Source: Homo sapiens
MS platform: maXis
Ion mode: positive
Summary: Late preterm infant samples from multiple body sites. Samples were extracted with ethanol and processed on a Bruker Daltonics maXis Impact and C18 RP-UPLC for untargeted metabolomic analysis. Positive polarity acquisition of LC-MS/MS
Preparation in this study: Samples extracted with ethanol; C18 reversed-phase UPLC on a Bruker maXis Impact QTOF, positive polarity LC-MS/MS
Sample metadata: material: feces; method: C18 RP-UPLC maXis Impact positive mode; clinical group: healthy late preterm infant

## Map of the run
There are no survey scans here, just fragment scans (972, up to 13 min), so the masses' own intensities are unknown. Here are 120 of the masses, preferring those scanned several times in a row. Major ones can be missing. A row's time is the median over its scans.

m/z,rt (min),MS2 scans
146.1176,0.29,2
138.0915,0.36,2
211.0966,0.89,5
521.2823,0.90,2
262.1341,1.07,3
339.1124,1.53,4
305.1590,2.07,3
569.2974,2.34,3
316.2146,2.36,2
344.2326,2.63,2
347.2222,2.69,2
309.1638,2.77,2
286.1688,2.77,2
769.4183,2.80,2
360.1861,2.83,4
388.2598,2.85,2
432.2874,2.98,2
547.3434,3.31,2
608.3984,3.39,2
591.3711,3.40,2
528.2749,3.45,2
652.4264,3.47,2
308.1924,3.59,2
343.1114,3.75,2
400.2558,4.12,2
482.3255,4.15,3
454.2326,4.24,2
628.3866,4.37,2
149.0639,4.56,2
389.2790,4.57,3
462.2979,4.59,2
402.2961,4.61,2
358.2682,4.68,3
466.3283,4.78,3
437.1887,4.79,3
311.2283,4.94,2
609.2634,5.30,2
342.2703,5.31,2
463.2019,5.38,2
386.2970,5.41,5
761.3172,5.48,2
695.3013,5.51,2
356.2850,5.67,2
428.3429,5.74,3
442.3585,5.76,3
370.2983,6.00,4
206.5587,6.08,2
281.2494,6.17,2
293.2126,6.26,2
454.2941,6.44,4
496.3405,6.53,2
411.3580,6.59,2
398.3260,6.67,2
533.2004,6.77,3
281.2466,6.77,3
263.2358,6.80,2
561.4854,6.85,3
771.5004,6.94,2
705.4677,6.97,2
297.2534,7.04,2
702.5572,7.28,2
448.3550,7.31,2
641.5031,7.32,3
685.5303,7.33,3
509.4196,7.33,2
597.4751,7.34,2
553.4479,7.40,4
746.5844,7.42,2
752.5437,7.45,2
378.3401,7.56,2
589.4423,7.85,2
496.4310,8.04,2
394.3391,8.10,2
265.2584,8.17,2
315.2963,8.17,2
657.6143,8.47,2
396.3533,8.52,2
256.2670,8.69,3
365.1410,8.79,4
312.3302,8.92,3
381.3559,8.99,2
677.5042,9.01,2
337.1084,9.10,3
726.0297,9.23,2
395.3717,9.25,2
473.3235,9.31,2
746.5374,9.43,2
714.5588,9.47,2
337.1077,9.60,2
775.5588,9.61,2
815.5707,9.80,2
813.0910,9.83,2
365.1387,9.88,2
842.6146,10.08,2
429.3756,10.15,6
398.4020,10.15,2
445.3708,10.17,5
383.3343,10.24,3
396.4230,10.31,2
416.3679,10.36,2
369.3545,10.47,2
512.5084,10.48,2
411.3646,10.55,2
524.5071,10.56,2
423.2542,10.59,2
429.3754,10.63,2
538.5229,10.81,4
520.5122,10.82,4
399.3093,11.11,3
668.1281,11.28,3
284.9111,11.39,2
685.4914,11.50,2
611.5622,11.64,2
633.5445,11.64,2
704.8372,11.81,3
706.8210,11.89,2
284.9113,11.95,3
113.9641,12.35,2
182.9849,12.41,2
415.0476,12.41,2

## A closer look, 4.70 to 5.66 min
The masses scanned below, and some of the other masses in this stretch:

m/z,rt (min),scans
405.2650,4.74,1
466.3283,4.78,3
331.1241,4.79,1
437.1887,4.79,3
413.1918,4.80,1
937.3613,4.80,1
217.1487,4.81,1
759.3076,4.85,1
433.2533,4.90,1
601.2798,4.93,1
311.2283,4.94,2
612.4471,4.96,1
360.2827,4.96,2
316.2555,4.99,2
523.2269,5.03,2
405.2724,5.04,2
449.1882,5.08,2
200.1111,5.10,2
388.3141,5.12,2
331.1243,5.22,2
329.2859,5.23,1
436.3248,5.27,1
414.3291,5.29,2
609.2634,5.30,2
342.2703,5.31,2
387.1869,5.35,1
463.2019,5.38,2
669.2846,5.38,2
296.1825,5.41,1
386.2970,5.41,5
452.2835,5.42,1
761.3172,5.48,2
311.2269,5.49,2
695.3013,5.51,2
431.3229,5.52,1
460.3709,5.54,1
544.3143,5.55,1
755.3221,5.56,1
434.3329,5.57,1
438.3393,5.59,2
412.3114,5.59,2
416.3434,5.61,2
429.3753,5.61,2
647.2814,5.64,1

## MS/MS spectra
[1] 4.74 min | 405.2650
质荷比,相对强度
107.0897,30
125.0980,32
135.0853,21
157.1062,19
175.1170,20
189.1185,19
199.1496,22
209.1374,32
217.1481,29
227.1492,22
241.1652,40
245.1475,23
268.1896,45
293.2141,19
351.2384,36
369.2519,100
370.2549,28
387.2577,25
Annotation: Best ion formula, uncertain: C24H37O5+. Much of the strong signal is not assigned to this ion.

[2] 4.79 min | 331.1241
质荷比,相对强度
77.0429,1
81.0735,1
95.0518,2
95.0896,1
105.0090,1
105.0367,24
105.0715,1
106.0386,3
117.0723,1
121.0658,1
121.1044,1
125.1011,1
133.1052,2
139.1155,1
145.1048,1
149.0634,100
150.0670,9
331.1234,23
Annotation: Tentative formulas, best first: C16H19N4O2S+ 0.43. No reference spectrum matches.

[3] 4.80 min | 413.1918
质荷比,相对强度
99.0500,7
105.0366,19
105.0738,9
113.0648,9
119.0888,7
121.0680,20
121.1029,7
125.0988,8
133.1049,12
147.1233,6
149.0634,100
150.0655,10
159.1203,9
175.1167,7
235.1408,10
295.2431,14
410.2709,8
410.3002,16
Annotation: Fragments with one fitting formula: 121.1029 C9H13+. No confident formula. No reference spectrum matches.

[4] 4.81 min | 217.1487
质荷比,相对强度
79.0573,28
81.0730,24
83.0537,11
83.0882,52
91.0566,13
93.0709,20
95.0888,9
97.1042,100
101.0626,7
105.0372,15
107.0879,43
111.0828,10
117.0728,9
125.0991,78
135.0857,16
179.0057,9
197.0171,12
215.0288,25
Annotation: No confident formula. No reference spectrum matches.

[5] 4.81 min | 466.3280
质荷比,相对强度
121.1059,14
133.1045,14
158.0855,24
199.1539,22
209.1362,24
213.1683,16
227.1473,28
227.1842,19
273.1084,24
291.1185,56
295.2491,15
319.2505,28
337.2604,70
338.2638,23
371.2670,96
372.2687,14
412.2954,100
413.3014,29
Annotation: Neutral losses: 3 H2O to 412.2954. No confident formula. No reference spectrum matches.

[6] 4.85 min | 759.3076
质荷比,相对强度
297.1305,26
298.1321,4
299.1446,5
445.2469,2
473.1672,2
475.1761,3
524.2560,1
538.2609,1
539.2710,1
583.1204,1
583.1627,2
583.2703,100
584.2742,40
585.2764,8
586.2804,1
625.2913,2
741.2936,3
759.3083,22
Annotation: Tentative formulas, best first: C36H47N4O14+ 0.10. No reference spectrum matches.

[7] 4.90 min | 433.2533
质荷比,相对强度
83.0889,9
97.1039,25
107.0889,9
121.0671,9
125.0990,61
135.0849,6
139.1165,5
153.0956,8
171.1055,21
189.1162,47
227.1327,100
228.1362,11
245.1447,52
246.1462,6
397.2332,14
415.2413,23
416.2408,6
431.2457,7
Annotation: Neutral losses: H2O to 415.2413, 2 H2O to 397.2332. No confident formula. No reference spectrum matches.

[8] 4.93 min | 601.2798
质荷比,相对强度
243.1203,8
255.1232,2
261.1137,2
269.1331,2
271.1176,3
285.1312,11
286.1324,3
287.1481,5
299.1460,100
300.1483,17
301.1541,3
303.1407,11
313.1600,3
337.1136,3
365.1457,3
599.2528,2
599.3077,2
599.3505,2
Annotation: Tentative formulas, best first: C29H46O11P+ 0.32. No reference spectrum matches.

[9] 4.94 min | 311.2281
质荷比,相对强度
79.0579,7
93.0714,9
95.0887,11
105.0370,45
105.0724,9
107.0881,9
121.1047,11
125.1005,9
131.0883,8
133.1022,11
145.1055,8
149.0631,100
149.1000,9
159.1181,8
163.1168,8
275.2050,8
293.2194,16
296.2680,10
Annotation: Neutral losses: H2O to 293.2194. Fragments with one fitting formula: 93.0714 C7H9+. No confident formula. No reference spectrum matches.

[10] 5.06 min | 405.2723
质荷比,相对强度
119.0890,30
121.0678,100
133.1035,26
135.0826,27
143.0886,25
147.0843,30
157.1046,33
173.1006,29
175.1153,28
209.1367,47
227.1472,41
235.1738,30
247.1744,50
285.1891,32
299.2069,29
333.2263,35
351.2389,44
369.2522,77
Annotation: Neutral losses: 2 H2O to 369.2522, 3 H2O to 351.2389. No confident formula. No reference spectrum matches.

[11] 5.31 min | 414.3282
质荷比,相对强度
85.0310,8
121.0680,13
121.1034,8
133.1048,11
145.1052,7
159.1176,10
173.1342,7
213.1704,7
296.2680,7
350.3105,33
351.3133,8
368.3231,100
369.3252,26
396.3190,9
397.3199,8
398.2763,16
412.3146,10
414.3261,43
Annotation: Neutral losses: CH2O2 to 368.3231, CH2O2 + H2O to 350.3105. Fragments with one fitting formula: 121.1034 C9H13+. No confident formula. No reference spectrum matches.

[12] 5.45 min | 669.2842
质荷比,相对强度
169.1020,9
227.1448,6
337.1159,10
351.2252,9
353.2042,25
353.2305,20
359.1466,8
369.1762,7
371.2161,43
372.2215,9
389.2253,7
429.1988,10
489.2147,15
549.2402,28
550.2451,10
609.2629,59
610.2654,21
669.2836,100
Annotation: Neutral losses: C2H4O2 to 609.2629. Tentative formulas, best first: C36H46O10P+ 0.10. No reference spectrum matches.

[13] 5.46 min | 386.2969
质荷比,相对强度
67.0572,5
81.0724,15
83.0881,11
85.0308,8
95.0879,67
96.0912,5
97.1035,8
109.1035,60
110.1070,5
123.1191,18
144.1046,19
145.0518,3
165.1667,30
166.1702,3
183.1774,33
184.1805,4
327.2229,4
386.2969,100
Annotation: Fragments with one fitting formula: 123.1191 C9H15+, 109.1035 C8H13+, 97.1035 C7H13+, 95.0879 C7H11+, 85.0308 C4H5O2+. No confident formula. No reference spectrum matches.

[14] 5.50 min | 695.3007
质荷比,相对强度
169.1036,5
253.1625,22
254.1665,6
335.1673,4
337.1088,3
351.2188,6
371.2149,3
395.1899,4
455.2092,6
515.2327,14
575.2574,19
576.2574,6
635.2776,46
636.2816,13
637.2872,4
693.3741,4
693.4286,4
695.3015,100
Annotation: Neutral losses: C2H4O2 to 635.2776, C6H12O6 to 515.2327. No confident formula. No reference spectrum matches.

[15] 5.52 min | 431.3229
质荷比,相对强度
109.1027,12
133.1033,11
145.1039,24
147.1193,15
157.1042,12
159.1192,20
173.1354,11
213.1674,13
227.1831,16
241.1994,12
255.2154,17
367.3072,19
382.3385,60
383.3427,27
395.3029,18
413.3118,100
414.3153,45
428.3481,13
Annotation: Neutral losses: H2O to 413.3118, 2 H2O to 395.3029, CH2O2 + H2O to 367.3072. Fragments with one fitting formula: 109.1027 C8H13+. No confident formula. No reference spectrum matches.

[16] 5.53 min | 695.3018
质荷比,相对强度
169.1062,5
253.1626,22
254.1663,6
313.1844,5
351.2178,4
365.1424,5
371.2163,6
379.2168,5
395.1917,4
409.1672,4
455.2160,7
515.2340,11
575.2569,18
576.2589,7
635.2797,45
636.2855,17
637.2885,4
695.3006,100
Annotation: Neutral losses: C2H4O2 to 635.2797, C6H12O6 to 515.2340. No confident formula. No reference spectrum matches.

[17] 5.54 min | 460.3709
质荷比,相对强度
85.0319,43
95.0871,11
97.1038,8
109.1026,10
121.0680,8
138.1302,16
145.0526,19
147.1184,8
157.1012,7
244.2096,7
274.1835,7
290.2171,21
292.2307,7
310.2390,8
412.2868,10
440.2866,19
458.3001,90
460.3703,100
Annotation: Fragments with one fitting formula: 138.1302 C9H16N+, 109.1026 C8H13+, 95.0871 C7H11+. No confident formula. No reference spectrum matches.

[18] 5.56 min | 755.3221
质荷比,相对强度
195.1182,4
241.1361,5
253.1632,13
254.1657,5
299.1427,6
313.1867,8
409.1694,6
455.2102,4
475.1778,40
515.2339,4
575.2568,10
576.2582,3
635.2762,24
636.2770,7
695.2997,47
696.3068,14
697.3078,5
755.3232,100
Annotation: Neutral losses: C2H4O2 to 695.2997, C6H12O6 to 575.2568. No confident formula. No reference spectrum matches.

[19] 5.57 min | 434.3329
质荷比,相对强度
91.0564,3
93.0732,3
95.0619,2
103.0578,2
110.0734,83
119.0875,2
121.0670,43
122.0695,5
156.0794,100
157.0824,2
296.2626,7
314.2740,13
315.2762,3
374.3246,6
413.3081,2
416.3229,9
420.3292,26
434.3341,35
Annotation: Tentative formulas, best first: C23H48NO4S+ 0.12. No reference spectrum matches.

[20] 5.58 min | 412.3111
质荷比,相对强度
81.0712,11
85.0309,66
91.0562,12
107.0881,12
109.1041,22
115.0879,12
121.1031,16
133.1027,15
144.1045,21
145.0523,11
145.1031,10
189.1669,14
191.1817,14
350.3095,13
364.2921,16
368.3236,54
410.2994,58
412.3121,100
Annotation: Best ion formula, uncertain: C23H42NO5+. A better scan would help confirm this.

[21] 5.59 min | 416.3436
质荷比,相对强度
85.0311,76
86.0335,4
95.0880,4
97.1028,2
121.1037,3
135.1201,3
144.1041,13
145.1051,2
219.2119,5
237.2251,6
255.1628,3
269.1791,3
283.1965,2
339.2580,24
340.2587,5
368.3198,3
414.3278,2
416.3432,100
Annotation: The ion is C23H46NO5+.

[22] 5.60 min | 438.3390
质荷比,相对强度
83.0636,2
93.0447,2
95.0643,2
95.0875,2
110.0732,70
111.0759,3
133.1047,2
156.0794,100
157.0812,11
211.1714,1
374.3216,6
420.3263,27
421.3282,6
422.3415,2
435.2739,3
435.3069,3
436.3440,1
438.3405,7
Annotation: Best ion formula, uncertain: C24H44N3O4+. A better scan would help confirm this.
Assigned peaks: 420.3263 C24H42N3O3+ loss of H2O; 374.3216 C23H40N3O+ loss of CH2O2 + H2O

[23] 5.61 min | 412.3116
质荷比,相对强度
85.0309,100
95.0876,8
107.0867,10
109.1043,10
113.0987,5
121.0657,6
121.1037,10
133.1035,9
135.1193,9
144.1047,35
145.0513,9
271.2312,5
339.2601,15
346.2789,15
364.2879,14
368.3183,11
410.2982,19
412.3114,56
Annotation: The ion is C23H42NO5+. A better scan would help confirm this. Much of the strong signal is not assigned to this ion.

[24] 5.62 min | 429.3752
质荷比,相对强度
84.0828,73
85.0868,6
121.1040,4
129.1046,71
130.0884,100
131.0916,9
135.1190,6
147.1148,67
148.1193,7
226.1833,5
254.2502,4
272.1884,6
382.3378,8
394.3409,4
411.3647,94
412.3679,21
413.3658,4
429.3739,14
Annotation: Tentatively 6-amino-2-(12-hydroxyoctadecanoylamino)hexanoic acid, CCCCCCC(O)CCCCCCCCCCC(=O)NC(CCCCN)C(=O)O or a related isomer (C24H48N2O4, [M+H]+).
Chance of each structure for C24H48N2O4 [M+H]+: 6-amino-2-(12-hydroxyoctadecanoylamino)hexanoic acid, CCCCCCC(O)CCCCCCCCCCC(=O)NC(CCCCN)C(=O)O: 26%; CCCCCCC(O)CCCCCCCCCCC(=O)NCCCCC(N)C(=O)O (in silico): 3%; something else: 71%
Assigned peaks: 429.3739 precursor; 411.3647 C24H47N2O3+ loss of H2O; 382.3378 C23H44NO3+ loss of CH5NO; 272.1884 C14H26NO4+; 226.1833 C13H24NO2+; 147.1148 C6H15N2O2+; 135.1190 C10H15+; 130.0884 C6H12NO2+; 129.1046 C6H13N2O+; 84.0828 C5H10N+

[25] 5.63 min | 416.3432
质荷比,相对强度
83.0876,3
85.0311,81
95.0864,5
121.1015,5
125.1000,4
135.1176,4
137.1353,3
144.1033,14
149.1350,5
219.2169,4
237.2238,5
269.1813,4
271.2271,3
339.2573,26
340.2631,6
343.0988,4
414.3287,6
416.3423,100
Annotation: The ion is C23H46NO5+.

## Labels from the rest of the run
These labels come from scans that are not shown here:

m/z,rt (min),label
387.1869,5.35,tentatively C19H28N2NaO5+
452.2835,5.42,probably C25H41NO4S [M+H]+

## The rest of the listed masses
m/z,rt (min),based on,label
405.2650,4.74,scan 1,tentatively C24H37O5+ (the spectrum may be mixed)
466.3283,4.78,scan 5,no label
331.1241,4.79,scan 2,no label
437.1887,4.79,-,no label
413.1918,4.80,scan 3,no label
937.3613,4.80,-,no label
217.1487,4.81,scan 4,no label
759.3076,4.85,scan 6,no label
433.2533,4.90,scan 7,no label
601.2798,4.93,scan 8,no label
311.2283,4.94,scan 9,no label
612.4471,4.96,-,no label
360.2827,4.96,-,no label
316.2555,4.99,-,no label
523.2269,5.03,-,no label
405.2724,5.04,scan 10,no label
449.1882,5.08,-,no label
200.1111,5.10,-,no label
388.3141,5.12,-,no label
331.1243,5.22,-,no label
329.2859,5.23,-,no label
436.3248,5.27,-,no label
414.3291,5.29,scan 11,no label
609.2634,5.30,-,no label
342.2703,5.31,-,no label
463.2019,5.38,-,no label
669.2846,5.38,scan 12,no label
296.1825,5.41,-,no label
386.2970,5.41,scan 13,no label
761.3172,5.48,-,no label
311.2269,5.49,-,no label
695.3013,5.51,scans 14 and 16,no label
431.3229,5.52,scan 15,no label
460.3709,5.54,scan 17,no label
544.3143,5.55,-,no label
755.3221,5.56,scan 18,no label
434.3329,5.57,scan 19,no label
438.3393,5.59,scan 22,tentatively C24H44N3O4+
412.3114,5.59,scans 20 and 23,tentatively C23H42NO5+
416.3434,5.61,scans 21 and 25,probably C23H46NO5+
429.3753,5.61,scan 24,"tentatively 6-amino-2-(12-hydroxyoctadecanoylamino)hexanoic acid or an isomer, C24H48N2O4 [M+H]+"
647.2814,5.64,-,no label